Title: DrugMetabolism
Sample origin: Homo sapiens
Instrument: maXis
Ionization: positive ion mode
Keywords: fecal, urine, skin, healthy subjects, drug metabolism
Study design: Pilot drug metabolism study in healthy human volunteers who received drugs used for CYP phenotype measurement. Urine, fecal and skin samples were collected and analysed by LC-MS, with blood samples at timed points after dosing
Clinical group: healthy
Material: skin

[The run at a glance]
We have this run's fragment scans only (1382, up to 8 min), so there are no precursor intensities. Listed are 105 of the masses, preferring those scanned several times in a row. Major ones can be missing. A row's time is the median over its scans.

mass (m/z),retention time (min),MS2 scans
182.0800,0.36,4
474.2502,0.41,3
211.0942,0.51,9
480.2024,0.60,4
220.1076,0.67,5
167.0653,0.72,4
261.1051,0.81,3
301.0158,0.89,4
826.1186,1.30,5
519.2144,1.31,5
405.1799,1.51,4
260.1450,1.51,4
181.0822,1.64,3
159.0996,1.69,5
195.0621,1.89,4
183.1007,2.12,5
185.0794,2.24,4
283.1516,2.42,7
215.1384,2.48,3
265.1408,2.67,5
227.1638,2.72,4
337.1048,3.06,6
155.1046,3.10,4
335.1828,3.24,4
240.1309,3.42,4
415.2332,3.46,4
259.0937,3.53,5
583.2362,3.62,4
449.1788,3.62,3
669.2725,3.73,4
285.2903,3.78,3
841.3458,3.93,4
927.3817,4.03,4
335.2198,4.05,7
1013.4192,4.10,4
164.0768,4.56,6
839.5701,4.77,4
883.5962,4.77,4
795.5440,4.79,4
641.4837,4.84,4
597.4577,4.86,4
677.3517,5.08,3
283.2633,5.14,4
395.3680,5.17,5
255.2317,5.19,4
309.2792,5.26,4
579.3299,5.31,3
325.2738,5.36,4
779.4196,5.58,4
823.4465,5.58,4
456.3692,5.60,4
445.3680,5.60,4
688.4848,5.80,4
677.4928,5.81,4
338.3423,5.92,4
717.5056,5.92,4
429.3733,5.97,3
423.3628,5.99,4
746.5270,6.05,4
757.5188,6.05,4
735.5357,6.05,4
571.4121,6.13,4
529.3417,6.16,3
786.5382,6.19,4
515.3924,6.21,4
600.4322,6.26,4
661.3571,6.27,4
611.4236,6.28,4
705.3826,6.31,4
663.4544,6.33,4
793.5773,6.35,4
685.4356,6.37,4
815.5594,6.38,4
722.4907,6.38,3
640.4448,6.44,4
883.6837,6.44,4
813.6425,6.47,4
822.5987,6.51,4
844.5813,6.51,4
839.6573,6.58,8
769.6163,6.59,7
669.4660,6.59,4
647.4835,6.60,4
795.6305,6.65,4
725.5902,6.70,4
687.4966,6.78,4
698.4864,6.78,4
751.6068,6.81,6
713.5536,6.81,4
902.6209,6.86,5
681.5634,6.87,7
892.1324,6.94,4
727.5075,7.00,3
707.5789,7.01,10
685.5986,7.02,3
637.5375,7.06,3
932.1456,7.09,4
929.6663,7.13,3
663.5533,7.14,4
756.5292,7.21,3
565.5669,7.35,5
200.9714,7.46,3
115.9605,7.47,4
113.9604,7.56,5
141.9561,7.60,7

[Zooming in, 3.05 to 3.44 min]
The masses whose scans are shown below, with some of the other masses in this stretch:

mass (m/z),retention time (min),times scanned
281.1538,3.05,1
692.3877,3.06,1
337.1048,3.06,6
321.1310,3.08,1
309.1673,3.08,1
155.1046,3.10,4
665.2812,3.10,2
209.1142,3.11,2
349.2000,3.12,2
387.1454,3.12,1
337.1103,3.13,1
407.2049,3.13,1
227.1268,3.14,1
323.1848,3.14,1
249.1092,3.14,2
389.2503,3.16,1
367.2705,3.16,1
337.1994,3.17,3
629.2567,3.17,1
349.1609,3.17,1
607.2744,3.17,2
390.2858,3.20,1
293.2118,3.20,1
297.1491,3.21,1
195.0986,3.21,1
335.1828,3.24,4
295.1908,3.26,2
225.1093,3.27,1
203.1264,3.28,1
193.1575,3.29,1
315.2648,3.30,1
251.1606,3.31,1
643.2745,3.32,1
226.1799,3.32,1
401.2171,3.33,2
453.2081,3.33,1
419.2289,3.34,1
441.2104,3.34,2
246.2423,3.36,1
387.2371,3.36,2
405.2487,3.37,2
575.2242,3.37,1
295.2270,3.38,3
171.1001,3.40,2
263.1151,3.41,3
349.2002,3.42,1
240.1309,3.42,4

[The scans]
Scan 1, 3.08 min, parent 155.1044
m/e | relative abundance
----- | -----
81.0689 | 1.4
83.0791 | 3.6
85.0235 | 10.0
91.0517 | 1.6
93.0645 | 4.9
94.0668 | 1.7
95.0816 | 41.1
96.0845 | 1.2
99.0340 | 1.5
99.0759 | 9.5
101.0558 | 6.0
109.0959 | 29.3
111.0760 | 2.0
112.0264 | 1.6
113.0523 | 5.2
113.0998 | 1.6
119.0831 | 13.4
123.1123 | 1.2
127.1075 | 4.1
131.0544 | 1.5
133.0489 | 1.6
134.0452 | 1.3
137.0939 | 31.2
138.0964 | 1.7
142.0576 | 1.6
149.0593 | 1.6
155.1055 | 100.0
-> Precursor loses H2O to 137.0939, 2 H2O to 119.0831. Formula: undetermined. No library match.

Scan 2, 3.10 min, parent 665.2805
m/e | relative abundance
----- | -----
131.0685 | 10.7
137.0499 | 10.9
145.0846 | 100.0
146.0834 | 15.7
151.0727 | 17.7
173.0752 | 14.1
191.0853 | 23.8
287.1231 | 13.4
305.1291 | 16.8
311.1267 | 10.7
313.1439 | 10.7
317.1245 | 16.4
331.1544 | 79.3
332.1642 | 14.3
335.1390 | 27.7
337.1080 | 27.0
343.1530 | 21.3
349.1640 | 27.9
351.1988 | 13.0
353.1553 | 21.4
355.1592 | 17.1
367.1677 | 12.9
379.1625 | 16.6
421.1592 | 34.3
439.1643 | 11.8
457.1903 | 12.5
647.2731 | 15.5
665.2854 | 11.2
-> Ranked ion formulas (unconfirmed): C34H41N4O10+ 0.13. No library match.

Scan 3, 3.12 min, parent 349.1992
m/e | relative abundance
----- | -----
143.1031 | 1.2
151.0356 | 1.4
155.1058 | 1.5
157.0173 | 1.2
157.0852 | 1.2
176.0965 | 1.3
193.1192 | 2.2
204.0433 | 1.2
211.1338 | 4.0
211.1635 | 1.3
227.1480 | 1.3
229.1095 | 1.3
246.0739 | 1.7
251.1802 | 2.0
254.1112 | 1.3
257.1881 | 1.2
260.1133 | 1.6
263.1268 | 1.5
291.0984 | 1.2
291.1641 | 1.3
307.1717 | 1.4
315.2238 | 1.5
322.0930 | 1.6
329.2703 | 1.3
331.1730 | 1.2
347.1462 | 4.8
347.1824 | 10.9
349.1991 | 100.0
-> Best ion formula, uncertain: C20H29O5+. This scan alone may not settle the call.

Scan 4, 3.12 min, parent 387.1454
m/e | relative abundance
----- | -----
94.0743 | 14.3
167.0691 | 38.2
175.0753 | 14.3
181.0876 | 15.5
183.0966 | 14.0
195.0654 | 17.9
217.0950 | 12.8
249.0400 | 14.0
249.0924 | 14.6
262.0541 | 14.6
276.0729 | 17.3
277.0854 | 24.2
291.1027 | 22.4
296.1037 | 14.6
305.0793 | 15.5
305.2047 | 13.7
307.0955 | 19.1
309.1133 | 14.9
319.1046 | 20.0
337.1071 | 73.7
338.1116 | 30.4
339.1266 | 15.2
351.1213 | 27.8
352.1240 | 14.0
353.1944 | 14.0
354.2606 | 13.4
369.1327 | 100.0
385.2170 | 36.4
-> Best ion formula, uncertain: C21H23O7+. Estimated probability 0.53.
Annotated peaks:
167.0691 = C9H11O3+
175.0753 = C11H11O2+
195.0654 = C10H11O4+
249.0400 = C12H9O6+
249.0924 = C17H13O2+
277.0854 = C18H13O3+
291.1027 = C19H15O3+
305.0793 = C19H13O4+
307.0955 = C19H15O4+
309.1133 = C19H17O4+ (loss of C2H6O3)
337.1071 = C20H17O5+
351.1213 = C21H19O5+ (loss of 2 H2O)
369.1327 = C21H21O6+ (loss of H2O)

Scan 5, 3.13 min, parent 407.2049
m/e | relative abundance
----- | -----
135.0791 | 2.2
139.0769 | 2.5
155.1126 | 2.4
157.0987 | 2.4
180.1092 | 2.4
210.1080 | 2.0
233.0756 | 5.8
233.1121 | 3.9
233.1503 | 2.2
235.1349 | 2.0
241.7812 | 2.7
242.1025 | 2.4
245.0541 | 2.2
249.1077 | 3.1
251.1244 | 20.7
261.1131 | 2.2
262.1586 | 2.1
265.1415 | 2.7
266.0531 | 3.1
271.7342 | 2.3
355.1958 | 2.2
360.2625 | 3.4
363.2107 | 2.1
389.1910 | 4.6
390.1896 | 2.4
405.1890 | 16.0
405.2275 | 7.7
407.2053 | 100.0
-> Best ion formula, uncertain: C22H31O7+. This scan alone may not settle the call.

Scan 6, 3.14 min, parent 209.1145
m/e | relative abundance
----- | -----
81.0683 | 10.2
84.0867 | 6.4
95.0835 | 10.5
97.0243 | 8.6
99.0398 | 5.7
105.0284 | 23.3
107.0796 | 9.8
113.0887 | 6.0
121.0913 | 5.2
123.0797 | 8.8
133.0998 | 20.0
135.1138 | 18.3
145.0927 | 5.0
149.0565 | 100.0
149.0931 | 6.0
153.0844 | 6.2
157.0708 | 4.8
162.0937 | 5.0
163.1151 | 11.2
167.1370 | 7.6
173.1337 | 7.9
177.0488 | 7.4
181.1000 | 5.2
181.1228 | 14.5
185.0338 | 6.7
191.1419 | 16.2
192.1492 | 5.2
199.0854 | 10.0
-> Best ion formula, uncertain: C10H18NaO3+. Estimated probability 0.66.
Candidates for C10H18O3 [M+Na]+, with the chance of each:
Cyclobutyrol, CCC(C(=O)O)C1(O)CCCCC1, p=0.25
not listed, p=0.75
Annotated peaks:
97.0243 = C3H6NaO2+
99.0398 = C3H8NaO2+
123.0797 = C8H11O+
149.0565 = C7H10NaO2+ (loss of C3H8O)
149.0931 = C8H14NaO+ (loss of C2H4O2)

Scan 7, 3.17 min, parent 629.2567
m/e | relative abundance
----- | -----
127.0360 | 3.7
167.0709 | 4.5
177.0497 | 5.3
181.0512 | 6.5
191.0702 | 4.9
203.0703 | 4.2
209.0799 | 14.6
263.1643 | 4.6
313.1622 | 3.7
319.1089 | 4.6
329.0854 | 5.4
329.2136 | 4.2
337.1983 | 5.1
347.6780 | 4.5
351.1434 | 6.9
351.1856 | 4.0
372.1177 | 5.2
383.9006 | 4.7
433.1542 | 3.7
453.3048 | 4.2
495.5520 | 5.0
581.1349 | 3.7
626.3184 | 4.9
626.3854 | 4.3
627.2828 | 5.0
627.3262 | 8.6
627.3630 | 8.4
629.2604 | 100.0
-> Best ion formula, uncertain: C33H41O12+. This scan alone may not settle the call.

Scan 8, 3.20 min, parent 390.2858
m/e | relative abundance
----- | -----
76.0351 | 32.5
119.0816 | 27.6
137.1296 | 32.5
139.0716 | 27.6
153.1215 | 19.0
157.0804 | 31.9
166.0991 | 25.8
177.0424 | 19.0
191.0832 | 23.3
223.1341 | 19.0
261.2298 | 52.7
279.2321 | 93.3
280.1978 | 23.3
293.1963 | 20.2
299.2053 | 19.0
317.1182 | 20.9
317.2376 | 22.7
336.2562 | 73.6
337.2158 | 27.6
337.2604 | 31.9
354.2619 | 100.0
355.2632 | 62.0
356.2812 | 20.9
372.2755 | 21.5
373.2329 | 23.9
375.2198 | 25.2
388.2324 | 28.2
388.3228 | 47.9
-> Best ion formula, uncertain: C20H40NO6+.

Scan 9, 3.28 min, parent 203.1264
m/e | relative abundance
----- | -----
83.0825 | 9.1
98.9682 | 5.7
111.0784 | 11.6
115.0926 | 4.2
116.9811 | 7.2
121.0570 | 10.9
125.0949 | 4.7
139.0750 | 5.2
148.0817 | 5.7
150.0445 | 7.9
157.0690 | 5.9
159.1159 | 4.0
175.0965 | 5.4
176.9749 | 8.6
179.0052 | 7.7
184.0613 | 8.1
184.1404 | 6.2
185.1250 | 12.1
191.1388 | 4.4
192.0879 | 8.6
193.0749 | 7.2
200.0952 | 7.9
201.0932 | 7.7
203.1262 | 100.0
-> Best ion formula, uncertain: C10H19O4+. This scan alone may not settle the call.

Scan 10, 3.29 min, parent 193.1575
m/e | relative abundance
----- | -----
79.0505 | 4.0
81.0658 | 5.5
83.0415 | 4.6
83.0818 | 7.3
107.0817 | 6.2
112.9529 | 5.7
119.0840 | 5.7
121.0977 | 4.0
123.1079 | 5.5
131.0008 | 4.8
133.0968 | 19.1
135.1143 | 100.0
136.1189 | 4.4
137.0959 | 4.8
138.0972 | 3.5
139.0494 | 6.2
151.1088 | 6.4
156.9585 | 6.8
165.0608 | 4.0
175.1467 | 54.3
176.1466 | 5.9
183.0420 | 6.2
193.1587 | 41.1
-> The ion is C13H21O+. Some main peaks are unassigned, so the spectrum may be mixed.

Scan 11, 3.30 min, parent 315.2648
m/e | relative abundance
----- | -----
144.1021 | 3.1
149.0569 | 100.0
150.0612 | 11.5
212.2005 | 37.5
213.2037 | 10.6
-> The ion is C17H35N2O3+. This scan alone may not settle the call. Some main peaks are unassigned, so the spectrum may be mixed.

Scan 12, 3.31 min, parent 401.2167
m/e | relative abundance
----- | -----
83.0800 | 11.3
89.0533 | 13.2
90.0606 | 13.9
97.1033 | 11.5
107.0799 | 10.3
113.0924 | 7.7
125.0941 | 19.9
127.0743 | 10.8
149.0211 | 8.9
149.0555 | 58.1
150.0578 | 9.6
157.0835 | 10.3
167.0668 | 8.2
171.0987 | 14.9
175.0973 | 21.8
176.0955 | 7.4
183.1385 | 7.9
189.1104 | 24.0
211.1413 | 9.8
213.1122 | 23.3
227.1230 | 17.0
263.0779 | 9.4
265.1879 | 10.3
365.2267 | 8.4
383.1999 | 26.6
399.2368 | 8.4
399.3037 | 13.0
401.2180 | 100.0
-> Best ion formula, uncertain: C20H33O8+. Another ion of the same compound would help confirm this.

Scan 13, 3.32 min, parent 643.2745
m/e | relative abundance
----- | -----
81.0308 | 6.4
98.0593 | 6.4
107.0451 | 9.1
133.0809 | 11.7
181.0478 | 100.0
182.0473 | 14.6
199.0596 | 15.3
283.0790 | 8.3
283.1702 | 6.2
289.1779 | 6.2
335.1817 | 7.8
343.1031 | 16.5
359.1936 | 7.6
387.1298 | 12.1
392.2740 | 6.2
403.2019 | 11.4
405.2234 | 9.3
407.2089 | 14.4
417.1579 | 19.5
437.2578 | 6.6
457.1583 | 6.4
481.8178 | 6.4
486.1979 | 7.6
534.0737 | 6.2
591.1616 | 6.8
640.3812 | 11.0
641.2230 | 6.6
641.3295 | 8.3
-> Likely formula C34H42O12 ([M+H]+, ion C34H43O12+). Estimated probability 0.90. Likely class: Tannins. This scan alone may not settle the call.
Candidates for C34H42O12 [M+H]+, with the chance of each:
COc1cc(C(=O)OCC2OC(OC(CCCCc3ccc(O)cc3)CCc3ccc(O)cc3)C(O)C(O)C2O)cc(OC)c1O (in silico), p=0.11
not listed, p=0.89
Annotated peaks:
181.0478 = C9H9O4+
199.0596 = C9H11O5+
283.0790 = C13H15O7+
283.1702 = C19H23O2+
289.1779 = C18H25O3+
335.1817 = C19H27O5+
343.1031 = C15H19O9+
387.1298 = C17H23O10+
405.2234 = C23H33O6+
407.2089 = C22H31O7+

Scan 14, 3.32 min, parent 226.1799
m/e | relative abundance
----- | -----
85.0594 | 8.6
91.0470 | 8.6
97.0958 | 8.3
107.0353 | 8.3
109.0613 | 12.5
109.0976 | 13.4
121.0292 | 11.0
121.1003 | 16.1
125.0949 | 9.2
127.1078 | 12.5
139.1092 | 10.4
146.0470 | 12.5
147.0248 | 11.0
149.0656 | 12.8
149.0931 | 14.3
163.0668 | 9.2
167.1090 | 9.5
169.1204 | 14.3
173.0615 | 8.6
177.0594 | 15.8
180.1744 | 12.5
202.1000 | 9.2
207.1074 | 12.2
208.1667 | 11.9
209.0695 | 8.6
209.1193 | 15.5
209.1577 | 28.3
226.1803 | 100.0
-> Best ion formula, uncertain: C13H24NO2+.

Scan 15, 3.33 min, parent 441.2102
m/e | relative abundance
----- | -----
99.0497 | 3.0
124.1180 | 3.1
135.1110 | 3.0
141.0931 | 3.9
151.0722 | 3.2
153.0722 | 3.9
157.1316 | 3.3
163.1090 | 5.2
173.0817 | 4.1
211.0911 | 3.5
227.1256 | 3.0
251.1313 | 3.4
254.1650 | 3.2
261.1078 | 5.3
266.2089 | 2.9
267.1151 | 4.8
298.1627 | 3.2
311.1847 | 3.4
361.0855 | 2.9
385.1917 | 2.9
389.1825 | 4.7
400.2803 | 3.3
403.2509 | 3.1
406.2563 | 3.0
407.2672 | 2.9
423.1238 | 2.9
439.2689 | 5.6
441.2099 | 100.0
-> The ion is C20H34NaO9+. This scan alone may not settle the call.

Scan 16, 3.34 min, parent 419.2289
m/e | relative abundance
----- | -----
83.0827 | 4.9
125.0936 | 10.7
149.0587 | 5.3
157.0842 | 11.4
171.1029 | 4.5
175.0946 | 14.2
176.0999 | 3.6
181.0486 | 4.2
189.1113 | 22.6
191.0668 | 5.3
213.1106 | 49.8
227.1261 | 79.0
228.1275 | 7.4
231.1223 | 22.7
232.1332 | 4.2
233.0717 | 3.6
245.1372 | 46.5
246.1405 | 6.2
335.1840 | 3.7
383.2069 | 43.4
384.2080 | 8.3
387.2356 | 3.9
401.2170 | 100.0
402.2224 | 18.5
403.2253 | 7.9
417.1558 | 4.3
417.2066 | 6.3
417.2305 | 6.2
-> Best ion formula, uncertain: C20H35O9+.
Annotated peaks:
149.0587 = C9H9O2+
157.0842 = C8H13O3+
175.0946 = C8H15O4+
181.0486 = C9H9O4+
189.1113 = C9H17O4+
213.1106 = C11H17O4+
227.1261 = C12H19O4+
231.1223 = C11H19O5+
245.1372 = C12H21O5+
383.2069 = C20H31O7+ (loss of 2 H2O)
401.2170 = C20H33O8+ (loss of H2O)

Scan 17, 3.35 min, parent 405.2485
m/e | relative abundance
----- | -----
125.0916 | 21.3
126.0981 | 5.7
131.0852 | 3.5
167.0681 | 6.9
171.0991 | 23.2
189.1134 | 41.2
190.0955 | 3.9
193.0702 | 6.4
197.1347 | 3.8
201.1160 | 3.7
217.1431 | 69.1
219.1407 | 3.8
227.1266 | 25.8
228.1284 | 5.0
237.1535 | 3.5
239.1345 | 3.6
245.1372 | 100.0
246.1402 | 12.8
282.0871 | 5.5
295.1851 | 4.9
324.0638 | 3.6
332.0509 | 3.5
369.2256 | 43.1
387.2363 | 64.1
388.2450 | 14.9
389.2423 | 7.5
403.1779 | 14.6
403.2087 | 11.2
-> Best ion formula, uncertain: C20H37O8+.
Annotated peaks:
167.0681 = C9H11O3+
171.0991 = C9H15O3+
193.0702 = C7H13O6+
217.1431 = C11H21O4+
227.1266 = C12H19O4+
245.1372 = C12H21O5+
369.2256 = C20H33O6+ (loss of 2 H2O)
387.2363 = C20H35O7+ (loss of H2O)

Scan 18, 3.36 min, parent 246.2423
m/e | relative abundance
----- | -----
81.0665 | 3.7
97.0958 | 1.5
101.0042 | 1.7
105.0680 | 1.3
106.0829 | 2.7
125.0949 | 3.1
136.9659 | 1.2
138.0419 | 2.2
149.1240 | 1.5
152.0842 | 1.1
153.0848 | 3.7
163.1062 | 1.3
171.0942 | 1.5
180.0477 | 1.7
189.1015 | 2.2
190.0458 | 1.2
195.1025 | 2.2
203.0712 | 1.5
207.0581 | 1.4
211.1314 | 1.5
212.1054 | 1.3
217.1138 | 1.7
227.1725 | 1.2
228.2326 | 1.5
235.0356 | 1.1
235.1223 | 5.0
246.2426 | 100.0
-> Best ion formula, uncertain: C14H32NO2+. This scan alone may not settle the call.

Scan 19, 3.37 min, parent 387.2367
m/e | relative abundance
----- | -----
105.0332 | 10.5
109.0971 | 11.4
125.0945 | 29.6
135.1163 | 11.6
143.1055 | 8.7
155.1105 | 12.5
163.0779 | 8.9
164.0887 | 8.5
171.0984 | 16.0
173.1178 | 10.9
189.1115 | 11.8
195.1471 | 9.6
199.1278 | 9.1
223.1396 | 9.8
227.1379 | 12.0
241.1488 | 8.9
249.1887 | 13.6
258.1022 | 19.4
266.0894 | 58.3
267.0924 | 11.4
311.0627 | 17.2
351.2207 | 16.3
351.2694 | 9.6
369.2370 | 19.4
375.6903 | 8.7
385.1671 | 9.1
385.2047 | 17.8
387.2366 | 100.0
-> The ion is C20H35O7+. Another ion of the same compound would help confirm this.

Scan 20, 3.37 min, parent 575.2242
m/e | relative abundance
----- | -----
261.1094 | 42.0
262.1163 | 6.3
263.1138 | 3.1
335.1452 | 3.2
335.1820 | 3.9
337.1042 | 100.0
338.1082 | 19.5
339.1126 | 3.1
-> Best ion formula, uncertain: C31H36NaO9+. Estimated probability 0.60.

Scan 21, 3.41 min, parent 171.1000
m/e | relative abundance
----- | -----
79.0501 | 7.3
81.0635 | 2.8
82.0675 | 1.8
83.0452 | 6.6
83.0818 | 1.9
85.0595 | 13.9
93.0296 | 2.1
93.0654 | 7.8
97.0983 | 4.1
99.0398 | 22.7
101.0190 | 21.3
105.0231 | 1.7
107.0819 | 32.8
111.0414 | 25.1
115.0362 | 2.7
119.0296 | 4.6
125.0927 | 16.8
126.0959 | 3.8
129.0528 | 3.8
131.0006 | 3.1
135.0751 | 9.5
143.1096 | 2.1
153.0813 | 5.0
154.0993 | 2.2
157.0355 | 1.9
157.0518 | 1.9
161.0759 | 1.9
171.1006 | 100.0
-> The ion is C9H15O3+. This scan alone may not settle the call.

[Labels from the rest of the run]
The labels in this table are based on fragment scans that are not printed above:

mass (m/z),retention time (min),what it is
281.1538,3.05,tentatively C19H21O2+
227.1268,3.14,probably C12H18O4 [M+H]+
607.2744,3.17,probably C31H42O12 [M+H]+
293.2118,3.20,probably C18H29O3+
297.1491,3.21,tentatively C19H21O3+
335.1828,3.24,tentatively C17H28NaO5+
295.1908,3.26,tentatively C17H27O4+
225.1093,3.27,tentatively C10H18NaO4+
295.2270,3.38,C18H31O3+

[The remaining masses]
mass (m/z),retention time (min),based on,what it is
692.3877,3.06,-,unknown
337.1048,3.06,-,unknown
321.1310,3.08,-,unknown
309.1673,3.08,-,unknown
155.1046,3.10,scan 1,unknown
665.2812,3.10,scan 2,unknown
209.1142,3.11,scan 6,tentatively C10H18NaO3+
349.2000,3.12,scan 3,tentatively C20H29O5+
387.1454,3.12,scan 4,tentatively C21H23O7+
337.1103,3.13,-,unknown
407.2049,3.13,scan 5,tentatively C22H31O7+
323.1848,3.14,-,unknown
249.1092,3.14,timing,probably [M+Na]+ of the molecule that gives 227.1268 (C12H18O4)
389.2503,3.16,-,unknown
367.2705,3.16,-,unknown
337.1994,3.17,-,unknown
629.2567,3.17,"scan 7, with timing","tentatively C33H41O12+, though it may just be [M+Na]+ of the molecule that gives 607.2744 (C31H42O12)"
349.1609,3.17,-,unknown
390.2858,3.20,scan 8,tentatively C20H40NO6+
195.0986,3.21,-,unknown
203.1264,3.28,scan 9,tentatively C10H19O4+
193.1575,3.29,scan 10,probably C13H21O+ (the spectrum may be mixed)
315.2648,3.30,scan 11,probably C17H35N2O3+ (the spectrum may be mixed)
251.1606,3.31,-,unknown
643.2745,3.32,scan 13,probably C34H42O12 [M+H]+
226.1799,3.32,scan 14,tentatively C13H24NO2+
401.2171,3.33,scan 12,tentatively C20H33O8+
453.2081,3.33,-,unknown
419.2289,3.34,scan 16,tentatively C20H35O9+
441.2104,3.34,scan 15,probably C20H34NaO9+
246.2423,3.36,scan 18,tentatively C14H32NO2+
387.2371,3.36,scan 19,probably C20H35O7+
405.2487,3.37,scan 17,tentatively C20H37O8+
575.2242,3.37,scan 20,tentatively C31H36NaO9+
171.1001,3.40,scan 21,probably C9H15O3+
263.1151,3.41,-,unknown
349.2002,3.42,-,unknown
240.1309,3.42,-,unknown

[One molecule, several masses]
- At 3.14 min, 2 masses probably come from one molecule, C12H18O4: 227.1268 [M+H]+ and 249.1092 [M+Na]+.